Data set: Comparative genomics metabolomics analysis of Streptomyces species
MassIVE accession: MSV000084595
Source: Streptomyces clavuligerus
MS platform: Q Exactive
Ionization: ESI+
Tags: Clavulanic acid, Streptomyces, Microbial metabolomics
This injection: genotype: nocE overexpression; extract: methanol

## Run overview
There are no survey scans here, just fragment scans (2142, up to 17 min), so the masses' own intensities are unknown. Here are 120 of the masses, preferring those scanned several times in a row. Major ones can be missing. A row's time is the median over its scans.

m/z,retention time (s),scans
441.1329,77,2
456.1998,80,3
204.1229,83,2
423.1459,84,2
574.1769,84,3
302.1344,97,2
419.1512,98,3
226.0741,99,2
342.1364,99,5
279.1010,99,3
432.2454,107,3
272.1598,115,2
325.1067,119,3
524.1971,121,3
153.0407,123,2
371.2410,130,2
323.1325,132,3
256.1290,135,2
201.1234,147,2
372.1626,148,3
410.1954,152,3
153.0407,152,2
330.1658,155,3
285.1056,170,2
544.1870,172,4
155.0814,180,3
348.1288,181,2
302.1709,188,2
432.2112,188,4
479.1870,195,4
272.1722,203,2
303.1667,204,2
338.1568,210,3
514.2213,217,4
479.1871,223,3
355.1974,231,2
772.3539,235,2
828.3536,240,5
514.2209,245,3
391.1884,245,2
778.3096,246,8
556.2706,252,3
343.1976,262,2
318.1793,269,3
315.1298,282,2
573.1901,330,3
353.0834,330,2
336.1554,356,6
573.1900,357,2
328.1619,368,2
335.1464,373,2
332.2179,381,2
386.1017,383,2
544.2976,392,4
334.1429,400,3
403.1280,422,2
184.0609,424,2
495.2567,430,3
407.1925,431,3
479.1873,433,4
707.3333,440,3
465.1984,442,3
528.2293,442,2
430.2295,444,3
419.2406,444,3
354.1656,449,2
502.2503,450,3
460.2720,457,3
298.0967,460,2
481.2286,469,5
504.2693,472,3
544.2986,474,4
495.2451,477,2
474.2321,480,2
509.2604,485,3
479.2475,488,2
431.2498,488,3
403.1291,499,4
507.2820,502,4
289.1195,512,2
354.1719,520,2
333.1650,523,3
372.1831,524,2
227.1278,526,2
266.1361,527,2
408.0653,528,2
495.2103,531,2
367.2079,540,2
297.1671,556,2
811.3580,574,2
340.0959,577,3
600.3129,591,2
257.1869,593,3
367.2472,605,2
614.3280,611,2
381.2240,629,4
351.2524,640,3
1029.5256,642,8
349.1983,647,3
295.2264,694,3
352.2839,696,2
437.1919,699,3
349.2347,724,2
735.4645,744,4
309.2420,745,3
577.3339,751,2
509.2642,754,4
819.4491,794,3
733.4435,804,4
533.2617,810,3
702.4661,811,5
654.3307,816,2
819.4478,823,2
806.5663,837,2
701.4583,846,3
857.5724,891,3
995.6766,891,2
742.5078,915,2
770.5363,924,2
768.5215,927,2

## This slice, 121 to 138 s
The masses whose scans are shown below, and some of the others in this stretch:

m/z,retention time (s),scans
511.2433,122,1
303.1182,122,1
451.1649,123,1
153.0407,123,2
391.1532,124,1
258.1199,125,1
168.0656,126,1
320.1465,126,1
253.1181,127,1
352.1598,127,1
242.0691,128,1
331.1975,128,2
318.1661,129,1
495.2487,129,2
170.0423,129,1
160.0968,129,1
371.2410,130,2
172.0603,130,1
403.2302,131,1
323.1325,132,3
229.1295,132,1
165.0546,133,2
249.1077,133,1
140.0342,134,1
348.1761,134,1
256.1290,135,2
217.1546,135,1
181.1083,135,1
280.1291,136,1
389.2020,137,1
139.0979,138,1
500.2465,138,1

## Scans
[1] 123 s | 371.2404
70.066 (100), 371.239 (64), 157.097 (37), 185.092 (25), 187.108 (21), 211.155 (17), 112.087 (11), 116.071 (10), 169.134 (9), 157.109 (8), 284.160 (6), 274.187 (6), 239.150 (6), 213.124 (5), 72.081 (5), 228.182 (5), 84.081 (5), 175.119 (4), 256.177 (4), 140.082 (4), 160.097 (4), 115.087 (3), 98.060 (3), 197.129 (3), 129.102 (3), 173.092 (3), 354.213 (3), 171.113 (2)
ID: Likely formula C16H30N6O4 ([M+H]+, ion C16H31N6O4+).
Fragment ions: m/z 371.239 C16H31N6O4+ precursor; m/z 284.160 C13H22N3O4+; m/z 256.177 C11H22N5O2+; m/z 239.150 C11H19N4O2+; m/z 228.182 C10H22N5O+; m/z 213.124 C10H17N2O3+; m/z 211.155 C10H19N4O+; m/z 187.108 C8H15N2O3+; m/z 185.092 C8H13N2O3+; m/z 175.119 C6H15N4O2+; m/z 169.134 C9H17N2O+; m/z 157.109 C6H13N4O+; m/z 157.097 C7H13N2O2+; m/z 140.082 C6H10N3O+; m/z 116.071 C5H10NO2+; m/z 112.087 C5H10N3+; m/z 84.081 C5H10N+; m/z 72.081 C4H10N+; m/z 70.066 C4H8N+

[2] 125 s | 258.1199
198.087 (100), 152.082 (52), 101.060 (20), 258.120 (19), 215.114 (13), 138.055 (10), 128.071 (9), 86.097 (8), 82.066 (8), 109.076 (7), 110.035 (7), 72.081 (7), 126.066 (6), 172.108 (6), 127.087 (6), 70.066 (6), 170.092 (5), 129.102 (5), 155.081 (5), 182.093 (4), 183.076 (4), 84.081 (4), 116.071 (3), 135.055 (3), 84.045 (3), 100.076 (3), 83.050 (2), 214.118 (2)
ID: Losses from the precursor: HNCO to 215.114. Formula candidates: C9H16N5O4+, score 0.58. The first would be C9H15N5O4 as [M+H]+. If C9H16N5O4+: assigned ions: 215.114 C8H15N4O3+, 198.087 C8H12N3O3+, 182.093 C8H12N3O2+, 172.108 C7H14N3O2+, 170.092 C7H12N3O2+, 155.081 C7H11N2O2+, 152.082 C7H10N3O+, 138.055 C7H8NO2+, 129.102 C6H13N2O+, 128.071 C6H10NO2+, 127.087 C6H11N2O+, 126.066 C5H8N3O+, 110.035 C4H4N3O+, 109.076 C6H9N2+, 101.060 C5H9O2+, 86.097 C5H12N+, 82.066 C5H8N+, 72.081 C4H10N+, 70.066 C4H8N+.

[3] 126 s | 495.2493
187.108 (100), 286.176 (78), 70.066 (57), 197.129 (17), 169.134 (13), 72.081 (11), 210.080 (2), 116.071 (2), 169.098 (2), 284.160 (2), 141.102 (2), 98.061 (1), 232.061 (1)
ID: Small ions: 169.134 C9H17N2O+, 72.081 C4H10N+, 70.066 C4H8N+. Formula candidates: C23H40N2NaO6S+, score 0.22.

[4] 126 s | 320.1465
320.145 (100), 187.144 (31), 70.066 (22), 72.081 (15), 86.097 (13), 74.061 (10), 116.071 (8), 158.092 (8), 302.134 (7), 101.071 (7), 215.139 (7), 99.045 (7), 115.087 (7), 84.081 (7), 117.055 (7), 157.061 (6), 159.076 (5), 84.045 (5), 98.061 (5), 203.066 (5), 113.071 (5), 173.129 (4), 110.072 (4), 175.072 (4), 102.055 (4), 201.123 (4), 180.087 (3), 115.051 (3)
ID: Small ions: 173.129 C8H17N2O2+, 159.076 C6H11N2O3+, 158.092 C6H12N3O2+, 157.061 C6H9N2O3+, 117.055 C5H9O3+, 116.071 C5H10NO2+, 115.087 C5H11N2O+, 115.051 C4H7N2O2+, 113.071 C5H9N2O+, 110.072 C5H8N3+, 102.055 C4H8NO2+, 101.071 C4H9N2O+, 99.045 C5H7O2+, 98.061 C5H8NO+, 86.097 C5H12N+, 84.081 C5H10N+, 84.045 C4H6NO+.

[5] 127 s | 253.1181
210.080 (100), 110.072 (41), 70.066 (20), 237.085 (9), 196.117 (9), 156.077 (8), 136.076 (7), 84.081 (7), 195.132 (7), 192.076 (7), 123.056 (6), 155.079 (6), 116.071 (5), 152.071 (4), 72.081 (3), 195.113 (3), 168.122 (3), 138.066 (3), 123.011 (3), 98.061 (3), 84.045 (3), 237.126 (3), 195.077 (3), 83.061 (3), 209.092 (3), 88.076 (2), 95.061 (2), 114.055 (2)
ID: Tentative composition C12H17N2O4+. This scan alone may not settle the call. Some main peaks are unassigned, so the spectrum may be mixed.

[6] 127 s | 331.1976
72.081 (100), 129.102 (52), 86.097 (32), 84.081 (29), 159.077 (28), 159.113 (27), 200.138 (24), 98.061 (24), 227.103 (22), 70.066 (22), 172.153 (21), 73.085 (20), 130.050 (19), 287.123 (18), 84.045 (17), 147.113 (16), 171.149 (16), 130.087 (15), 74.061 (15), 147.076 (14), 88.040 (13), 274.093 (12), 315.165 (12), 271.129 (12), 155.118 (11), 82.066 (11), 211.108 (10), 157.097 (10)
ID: Tentative composition C14H27N4O5+. This scan alone may not settle the call.
Fragment ions: m/z 271.129 C12H19N2O5+; m/z 227.103 C10H15N2O4+; m/z 211.108 C10H15N2O3+; m/z 171.149 C9H19N2O+; m/z 159.113 C7H15N2O2+; m/z 159.077 C6H11N2O3+; m/z 157.097 C7H13N2O2+; m/z 155.118 C8H15N2O+; m/z 147.113 C6H15N2O2+; m/z 147.076 C5H11N2O3+; m/z 130.087 C6H12NO2+; m/z 130.050 C5H8NO3+; m/z 129.102 C6H13N2O+; m/z 98.061 C5H8NO+; m/z 88.040 C3H6NO2+; m/z 86.097 C5H12N+; m/z 84.081 C5H10N+; m/z 84.045 C4H6NO+; m/z 82.066 C5H8N+; m/z 74.061 C3H8NO+; m/z 72.081 C4H10N+; m/z 70.066 C4H8N+

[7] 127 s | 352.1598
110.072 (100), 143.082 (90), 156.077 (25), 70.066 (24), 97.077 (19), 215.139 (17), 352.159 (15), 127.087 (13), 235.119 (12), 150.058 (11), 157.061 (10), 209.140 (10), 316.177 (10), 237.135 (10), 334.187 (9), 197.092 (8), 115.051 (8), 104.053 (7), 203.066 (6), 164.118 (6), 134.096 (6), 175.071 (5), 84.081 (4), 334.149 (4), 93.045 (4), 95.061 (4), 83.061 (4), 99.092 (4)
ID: Tentative composition C15H22N5O5+.
Fragment ions: m/z 352.159 C15H22N5O5+ precursor; m/z 237.135 C11H17N4O2+; m/z 235.119 C11H15N4O2+; m/z 215.139 C10H19N2O3+; m/z 209.140 C10H17N4O+; m/z 203.066 C7H11N2O5+; m/z 197.092 C9H13N2O3+; m/z 175.071 C6H11N2O4+; m/z 164.118 C9H14N3+; m/z 157.061 C6H9N2O3+; m/z 156.077 C6H10N3O2+; m/z 143.082 C6H11N2O2+; m/z 134.096 C9H12N+; m/z 127.087 C6H11N2O+; m/z 115.051 C4H7N2O2+; m/z 110.072 C5H8N3+; m/z 97.077 C5H9N2+; m/z 84.081 C5H10N+; m/z 70.066 C4H8N+
Structure candidates for C15H23N5O6 [M+H-H2O]+, most likely first: CC(C)C(NC(=O)C(N)CC(=O)O)C(=O)NC(Cc1cnc[nH]1)C(=O)O: 20%; other: 80%

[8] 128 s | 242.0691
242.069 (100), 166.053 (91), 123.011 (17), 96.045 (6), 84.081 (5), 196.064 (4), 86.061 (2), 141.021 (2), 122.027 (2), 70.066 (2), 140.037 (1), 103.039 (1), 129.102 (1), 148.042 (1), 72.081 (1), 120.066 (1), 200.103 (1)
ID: Likely formula C7H15NO6S ([M+H]+, ion C7H16NO6S+). Likely class: Organic sulfonic acids and derivatives.
Fragment ions: m/z 242.069 C7H16NO6S+ precursor; m/z 196.064 C6H14NO4S+; m/z 166.053 C5H12NO3S+; m/z 123.011 C3H7O3S+; m/z 96.045 C5H6NO+; m/z 84.081 C5H10N+

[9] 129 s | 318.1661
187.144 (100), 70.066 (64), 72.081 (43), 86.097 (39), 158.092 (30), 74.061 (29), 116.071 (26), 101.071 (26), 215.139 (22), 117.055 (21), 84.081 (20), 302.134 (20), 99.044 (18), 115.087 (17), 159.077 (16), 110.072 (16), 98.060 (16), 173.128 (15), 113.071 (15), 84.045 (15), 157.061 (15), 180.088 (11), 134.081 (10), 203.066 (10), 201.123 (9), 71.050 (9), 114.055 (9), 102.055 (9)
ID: Likely formula C13H23N3O6 ([M+H]+, ion C13H24N3O6+).
Fragment ions: m/z 215.139 C10H19N2O3+; m/z 203.066 C7H11N2O5+; m/z 201.123 C9H17N2O3+; m/z 187.144 C9H19N2O2+; m/z 180.088 C6H14NO5+; m/z 173.128 C8H17N2O2+; m/z 159.077 C6H11N2O3+; m/z 158.092 C6H12N3O2+; m/z 157.061 C6H9N2O3+; m/z 134.081 C5H12NO3+; m/z 117.055 C5H9O3+; m/z 116.071 C5H10NO2+; m/z 115.087 C5H11N2O+; m/z 114.055 C5H8NO2+; m/z 113.071 C5H9N2O+; m/z 110.072 C5H8N3+; m/z 102.055 C4H8NO2+; m/z 101.071 C4H9N2O+; m/z 99.044 C5H7O2+; m/z 98.060 C5H8NO+; m/z 86.097 C5H12N+; m/z 84.081 C5H10N+; m/z 84.045 C4H6NO+; m/z 74.061 C3H8NO+; m/z 72.081 C4H10N+; m/z 71.050 C4H7O+; m/z 70.066 C4H8N+

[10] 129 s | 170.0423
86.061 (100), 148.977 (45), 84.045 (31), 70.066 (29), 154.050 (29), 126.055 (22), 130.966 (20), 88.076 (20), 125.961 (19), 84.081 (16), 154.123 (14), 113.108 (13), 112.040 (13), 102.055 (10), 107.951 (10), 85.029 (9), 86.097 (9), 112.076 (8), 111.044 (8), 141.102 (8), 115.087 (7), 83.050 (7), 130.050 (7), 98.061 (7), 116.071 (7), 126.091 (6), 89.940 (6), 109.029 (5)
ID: Tentative composition C5H9NNaO4+.

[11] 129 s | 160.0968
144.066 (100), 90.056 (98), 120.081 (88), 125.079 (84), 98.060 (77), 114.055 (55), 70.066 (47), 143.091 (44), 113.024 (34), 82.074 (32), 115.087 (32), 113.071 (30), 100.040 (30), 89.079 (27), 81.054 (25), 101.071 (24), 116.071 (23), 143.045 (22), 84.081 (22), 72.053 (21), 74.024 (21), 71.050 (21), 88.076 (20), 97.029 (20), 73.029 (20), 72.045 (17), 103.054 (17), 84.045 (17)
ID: Likely formula C7H13NO3 ([M+H]+, ion C7H14NO3+).
Fragment ions: m/z 144.066 C6H10NO3+; m/z 116.071 C5H10NO2+; m/z 114.055 C5H8NO2+; m/z 100.040 C4H6NO2+; m/z 98.060 C5H8NO+; m/z 97.029 C5H5O2+; m/z 90.056 C3H8NO2+; m/z 88.076 C4H10NO+; m/z 84.081 C5H10N+; m/z 84.045 C4H6NO+; m/z 74.024 C2H4NO2+; m/z 73.029 C3H5O2+; m/z 72.045 C3H6NO+; m/z 71.050 C4H7O+; m/z 70.066 C4H8N+

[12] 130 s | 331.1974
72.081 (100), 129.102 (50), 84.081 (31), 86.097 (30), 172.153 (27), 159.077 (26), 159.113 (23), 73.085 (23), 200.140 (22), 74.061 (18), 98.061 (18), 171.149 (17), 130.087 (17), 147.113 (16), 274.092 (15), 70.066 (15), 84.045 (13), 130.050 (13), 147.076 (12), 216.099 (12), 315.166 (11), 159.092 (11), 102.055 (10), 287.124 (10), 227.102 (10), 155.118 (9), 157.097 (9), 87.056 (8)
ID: Tentative composition C14H27N4O5+.
Fragment ions: m/z 227.102 C10H15N2O4+; m/z 216.099 C8H14N3O4+; m/z 200.140 C9H18N3O2+; m/z 171.149 C9H19N2O+; m/z 159.113 C7H15N2O2+; m/z 159.092 C10H11N2+; m/z 159.077 C6H11N2O3+; m/z 157.097 C7H13N2O2+; m/z 155.118 C8H15N2O+; m/z 147.113 C6H15N2O2+; m/z 147.076 C5H11N2O3+; m/z 130.087 C6H12NO2+; m/z 130.050 C5H8NO3+; m/z 129.102 C6H13N2O+; m/z 102.055 C4H8NO2+; m/z 98.061 C5H8NO+; m/z 87.056 C3H7N2O+; m/z 86.097 C5H12N+; m/z 84.081 C5H10N+; m/z 84.045 C4H6NO+; m/z 74.061 C3H8NO+; m/z 72.081 C4H10N+; m/z 70.066 C4H8N+

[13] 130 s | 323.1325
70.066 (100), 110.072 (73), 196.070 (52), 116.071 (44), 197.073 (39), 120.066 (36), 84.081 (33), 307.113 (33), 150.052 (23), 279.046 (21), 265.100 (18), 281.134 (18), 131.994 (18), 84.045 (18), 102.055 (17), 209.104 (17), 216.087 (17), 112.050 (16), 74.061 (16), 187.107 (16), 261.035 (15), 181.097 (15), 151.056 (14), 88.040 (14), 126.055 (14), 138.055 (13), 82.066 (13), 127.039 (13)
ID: Small ions: 127.039 C6H7O3+, 126.055 C6H8NO2+, 120.066 C4H10NO3+, 116.071 C5H10NO2+, 112.050 C4H6N3O+, 110.072 C5H8N3+, 102.055 C4H8NO2+, 88.040 C3H6NO2+, 84.081 C5H10N+, 84.045 C4H6NO+, 82.066 C5H8N+, 74.061 C3H8NO+, 70.066 C4H8N+.

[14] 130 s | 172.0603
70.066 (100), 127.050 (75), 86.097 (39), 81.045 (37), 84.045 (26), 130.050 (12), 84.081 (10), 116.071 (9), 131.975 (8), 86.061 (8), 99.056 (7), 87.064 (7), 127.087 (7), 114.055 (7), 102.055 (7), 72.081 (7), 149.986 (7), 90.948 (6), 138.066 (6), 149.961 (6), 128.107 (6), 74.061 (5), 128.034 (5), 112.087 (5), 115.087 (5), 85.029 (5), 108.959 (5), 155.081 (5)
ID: Tentative composition C7H10NO4+. Some main peaks are unassigned, so the spectrum may be mixed.

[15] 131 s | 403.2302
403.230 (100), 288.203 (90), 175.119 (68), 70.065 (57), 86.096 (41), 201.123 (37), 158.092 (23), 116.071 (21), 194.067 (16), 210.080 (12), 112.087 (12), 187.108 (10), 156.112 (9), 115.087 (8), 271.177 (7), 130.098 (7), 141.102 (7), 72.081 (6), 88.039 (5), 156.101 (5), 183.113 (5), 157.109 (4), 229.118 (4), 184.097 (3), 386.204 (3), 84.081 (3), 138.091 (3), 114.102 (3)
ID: [M+H]+ of C16H30N6O6; a weak lead is aspartylleucylarginine, CC(C)CC(NC(=O)C(N)CC(=O)O)C(=O)NC(CCCN=C(N)N)C(=O)O or something close to it. Likely class: Polypeptides.
Fragment ions: m/z 403.230 C16H31N6O6+ precursor; m/z 288.203 C12H26N5O3+; m/z 271.177 C12H23N4O3+; m/z 210.080 C13H10N2O+•; m/z 201.123 C9H17N2O3+; m/z 187.108 C8H15N2O3+; m/z 183.113 C9H15N2O2+; m/z 175.119 C6H15N4O2+; m/z 158.092 C6H12N3O2+; m/z 157.109 C6H13N4O+; m/z 141.102 C7H13N2O+; m/z 130.098 C5H12N3O+; m/z 116.071 C5H10NO2+; m/z 115.087 C5H11N2O+; m/z 112.087 C5H10N3+; m/z 88.039 C3H6NO2+; m/z 86.096 C5H12N+; m/z 72.081 C4H10N+; m/z 70.065 C4H8N+
Structure candidates for C16H30N6O6 [M+H]+, most likely first: aspartylleucylarginine, CC(C)CC(NC(=O)C(N)CC(=O)O)C(=O)NC(CCCN=C(N)N)C(=O)O: 29%; Asp-Ile-Arg, CCC(C)C(NC(=O)C(N)CC(=O)O)C(=O)NC(CCCN=C(N)N)C(=O)O: 10%; other: 61%

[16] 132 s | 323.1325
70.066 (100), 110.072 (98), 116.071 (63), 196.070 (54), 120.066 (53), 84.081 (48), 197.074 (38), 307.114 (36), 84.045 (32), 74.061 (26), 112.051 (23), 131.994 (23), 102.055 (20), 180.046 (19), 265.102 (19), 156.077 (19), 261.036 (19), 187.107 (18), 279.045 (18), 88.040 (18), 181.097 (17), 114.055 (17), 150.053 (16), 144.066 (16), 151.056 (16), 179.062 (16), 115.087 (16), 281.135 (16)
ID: Small ions: 156.077 C6H10N3O2+, 144.066 C6H10NO3+, 120.066 C4H10NO3+, 116.071 C5H10NO2+, 115.087 C5H11N2O+, 114.055 C5H8NO2+, 112.051 C4H6N3O+, 110.072 C5H8N3+, 102.055 C4H8NO2+, 88.040 C3H6NO2+, 84.081 C5H10N+, 84.045 C4H6NO+, 74.061 C3H8NO+.

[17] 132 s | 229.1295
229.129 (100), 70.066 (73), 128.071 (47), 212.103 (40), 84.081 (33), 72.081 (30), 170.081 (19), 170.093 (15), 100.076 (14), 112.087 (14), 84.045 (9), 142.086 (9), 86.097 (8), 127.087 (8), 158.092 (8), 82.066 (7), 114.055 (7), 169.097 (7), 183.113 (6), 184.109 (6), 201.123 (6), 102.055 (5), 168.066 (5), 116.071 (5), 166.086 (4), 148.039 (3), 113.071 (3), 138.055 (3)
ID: Likely formula C9H16N4O3 ([M+H]+, ion C9H17N4O3+). Likely class: Carboxylic acids and derivatives.
Fragment ions: m/z 229.129 C9H17N4O3+ precursor; m/z 212.103 C9H14N3O3+; m/z 184.109 C8H14N3O2+; m/z 170.093 C7H12N3O2+; m/z 170.081 C8H12NO3+; m/z 169.097 C8H13N2O2+; m/z 168.066 C8H10NO3+; m/z 158.092 C6H12N3O2+; m/z 142.086 C7H12NO2+; m/z 138.055 C7H8NO2+; m/z 128.071 C6H10NO2+; m/z 127.087 C6H11N2O+; m/z 116.071 C5H10NO2+; m/z 114.055 C5H8NO2+; m/z 113.071 C5H9N2O+; m/z 112.087 C5H10N3+; m/z 102.055 C4H8NO2+; m/z 100.076 C5H10NO+; m/z 86.097 C5H12N+; m/z 84.081 C5H10N+; m/z 84.045 C4H6NO+; m/z 82.066 C5H8N+; m/z 72.081 C4H10N+; m/z 70.066 C4H8N+

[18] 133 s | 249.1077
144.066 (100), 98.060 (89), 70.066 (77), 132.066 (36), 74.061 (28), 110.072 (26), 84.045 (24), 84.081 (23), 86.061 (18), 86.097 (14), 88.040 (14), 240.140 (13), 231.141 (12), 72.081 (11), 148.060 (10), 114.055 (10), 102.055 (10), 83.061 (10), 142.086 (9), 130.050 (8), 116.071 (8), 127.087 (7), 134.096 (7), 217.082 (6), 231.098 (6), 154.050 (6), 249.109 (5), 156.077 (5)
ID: Likely formula C9H16N2O6 ([M+H]+, ion C9H17N2O6+). Likely class: Carboxylic acids and derivatives.
Fragment ions: m/z 249.109 C9H17N2O6+ precursor; m/z 231.098 C9H15N2O5+; m/z 217.082 C8H13N2O5+; m/z 154.050 C7H8NO3+; m/z 148.060 C5H10NO4+; m/z 144.066 C6H10NO3+; m/z 142.086 C7H12NO2+; m/z 132.066 C5H10NO3+; m/z 130.050 C5H8NO3+; m/z 127.087 C6H11N2O+; m/z 116.071 C5H10NO2+; m/z 114.055 C5H8NO2+; m/z 102.055 C4H8NO2+; m/z 98.060 C5H8NO+; m/z 88.040 C3H6NO2+; m/z 86.097 C5H12N+; m/z 86.061 C4H8NO+; m/z 84.081 C5H10N+; m/z 84.045 C4H6NO+; m/z 83.061 C4H7N2+; m/z 74.061 C3H8NO+; m/z 72.081 C4H10N+; m/z 70.066 C4H8N+

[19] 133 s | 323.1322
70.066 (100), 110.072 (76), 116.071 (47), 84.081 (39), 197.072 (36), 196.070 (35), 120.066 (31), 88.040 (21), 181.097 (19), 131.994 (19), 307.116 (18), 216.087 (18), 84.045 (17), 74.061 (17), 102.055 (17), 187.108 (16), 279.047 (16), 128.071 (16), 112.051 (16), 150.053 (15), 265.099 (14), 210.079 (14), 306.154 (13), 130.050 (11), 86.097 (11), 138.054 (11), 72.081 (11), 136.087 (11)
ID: Small ions: 136.087 C7H10N3+, 130.050 C5H8NO3+, 128.071 C6H10NO2+, 120.066 C4H10NO3+, 116.071 C5H10NO2+, 112.051 C4H6N3O+, 110.072 C5H8N3+, 102.055 C4H8NO2+, 88.040 C3H6NO2+, 86.097 C5H12N+, 84.081 C5H10N+, 84.045 C4H6NO+, 74.061 C3H8NO+, 72.081 C4H10N+.

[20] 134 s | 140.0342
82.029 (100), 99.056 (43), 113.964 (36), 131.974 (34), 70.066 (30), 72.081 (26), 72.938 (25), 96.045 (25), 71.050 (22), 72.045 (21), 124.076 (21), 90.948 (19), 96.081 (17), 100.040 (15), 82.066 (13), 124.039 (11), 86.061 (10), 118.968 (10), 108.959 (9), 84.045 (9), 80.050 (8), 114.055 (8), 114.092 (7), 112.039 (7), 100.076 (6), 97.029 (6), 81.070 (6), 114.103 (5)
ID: Tentative composition C6H6NO3+. Some main peaks are unassigned, so the spectrum may be mixed.

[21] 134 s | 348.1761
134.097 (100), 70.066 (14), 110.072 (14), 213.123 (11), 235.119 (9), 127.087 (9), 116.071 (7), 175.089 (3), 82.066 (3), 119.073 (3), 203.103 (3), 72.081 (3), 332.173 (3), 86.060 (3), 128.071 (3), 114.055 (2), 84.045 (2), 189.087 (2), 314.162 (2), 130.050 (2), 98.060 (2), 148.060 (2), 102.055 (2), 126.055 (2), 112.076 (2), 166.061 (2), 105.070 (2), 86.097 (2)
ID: Likely formula C14H25N3O7 ([M+H]+, ion C14H26N3O7+). This scan alone may not settle the call.
Fragment ions: m/z 213.123 C10H17N2O3+; m/z 134.097 C9H12N+; m/z 127.087 C6H11N2O+; m/z 116.071 C5H10NO2+; m/z 110.072 C5H8N3+; m/z 70.066 C4H8N+

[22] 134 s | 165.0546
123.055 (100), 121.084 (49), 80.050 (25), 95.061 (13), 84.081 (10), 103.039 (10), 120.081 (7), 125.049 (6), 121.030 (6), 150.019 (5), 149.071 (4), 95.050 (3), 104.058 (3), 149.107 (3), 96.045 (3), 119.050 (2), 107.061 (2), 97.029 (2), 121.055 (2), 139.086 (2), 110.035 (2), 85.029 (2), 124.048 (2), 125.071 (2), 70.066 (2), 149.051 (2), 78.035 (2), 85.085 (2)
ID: Small ions: 123.055 C6H7N2O+, 95.061 C5H7N2+.

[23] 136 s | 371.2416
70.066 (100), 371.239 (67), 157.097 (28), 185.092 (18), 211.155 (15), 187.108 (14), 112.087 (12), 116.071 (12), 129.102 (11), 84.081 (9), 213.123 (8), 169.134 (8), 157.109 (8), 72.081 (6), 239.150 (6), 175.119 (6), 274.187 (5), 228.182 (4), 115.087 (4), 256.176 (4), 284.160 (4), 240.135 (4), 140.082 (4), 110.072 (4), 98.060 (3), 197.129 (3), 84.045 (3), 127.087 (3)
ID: Likely formula C16H30N6O4 ([M+H]+, ion C16H31N6O4+).
Fragment ions: m/z 371.239 C16H31N6O4+ precursor; m/z 274.187 C11H24N5O3+; m/z 256.176 C11H22N5O2+; m/z 239.150 C11H19N4O2+; m/z 228.182 C10H22N5O+; m/z 213.123 C10H17N2O3+; m/z 211.155 C10H19N4O+; m/z 187.108 C8H15N2O3+; m/z 185.092 C8H13N2O3+; m/z 175.119 C6H15N4O2+; m/z 169.134 C9H17N2O+; m/z 157.109 C6H13N4O+; m/z 157.097 C7H13N2O2+; m/z 129.102 C6H13N2O+; m/z 116.071 C5H10NO2+; m/z 115.087 C5H11N2O+; m/z 112.087 C5H10N3+; m/z 84.081 C5H10N+; m/z 72.081 C4H10N+; m/z 70.066 C4H8N+

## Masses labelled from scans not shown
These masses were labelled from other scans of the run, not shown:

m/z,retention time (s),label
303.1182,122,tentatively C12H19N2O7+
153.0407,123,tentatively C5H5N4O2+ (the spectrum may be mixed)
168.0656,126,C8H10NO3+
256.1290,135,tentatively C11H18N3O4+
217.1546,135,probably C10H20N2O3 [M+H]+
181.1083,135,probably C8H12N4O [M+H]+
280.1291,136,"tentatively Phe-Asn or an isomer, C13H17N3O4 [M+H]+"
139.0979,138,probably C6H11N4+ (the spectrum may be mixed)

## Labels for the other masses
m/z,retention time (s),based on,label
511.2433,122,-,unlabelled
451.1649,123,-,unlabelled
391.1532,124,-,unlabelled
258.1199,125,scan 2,unlabelled
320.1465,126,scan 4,unlabelled
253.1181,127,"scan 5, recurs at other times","tentatively C12H17N2O4+ (the spectrum may be mixed) (perhaps background, or a peak's tail)"
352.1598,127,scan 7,tentatively C15H22N5O5+
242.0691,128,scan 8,probably C7H15NO6S [M+H]+
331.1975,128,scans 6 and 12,tentatively C14H27N4O5+
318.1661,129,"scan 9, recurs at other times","probably C13H23N3O6 [M+H]+ (perhaps background, or a peak's tail)"
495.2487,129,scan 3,unlabelled
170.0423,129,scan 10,tentatively C5H9NNaO4+
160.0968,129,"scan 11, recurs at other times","probably C7H13NO3 [M+H]+ (perhaps background, or a peak's tail)"
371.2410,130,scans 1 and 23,probably C16H30N6O4 [M+H]+
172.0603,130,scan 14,tentatively C7H10NO4+ (the spectrum may be mixed)
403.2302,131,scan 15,"tentatively aspartylleucylarginine or an isomer, C16H30N6O6 [M+H]+"
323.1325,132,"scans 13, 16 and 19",unlabelled
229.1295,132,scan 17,probably C9H16N4O3 [M+H]+
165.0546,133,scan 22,unlabelled
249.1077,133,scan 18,probably C9H16N2O6 [M+H]+
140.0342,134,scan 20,tentatively C6H6NO3+ (the spectrum may be mixed)
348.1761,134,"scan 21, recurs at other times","probably C14H25N3O7 [M+H]+ (perhaps background, or a peak's tail)"
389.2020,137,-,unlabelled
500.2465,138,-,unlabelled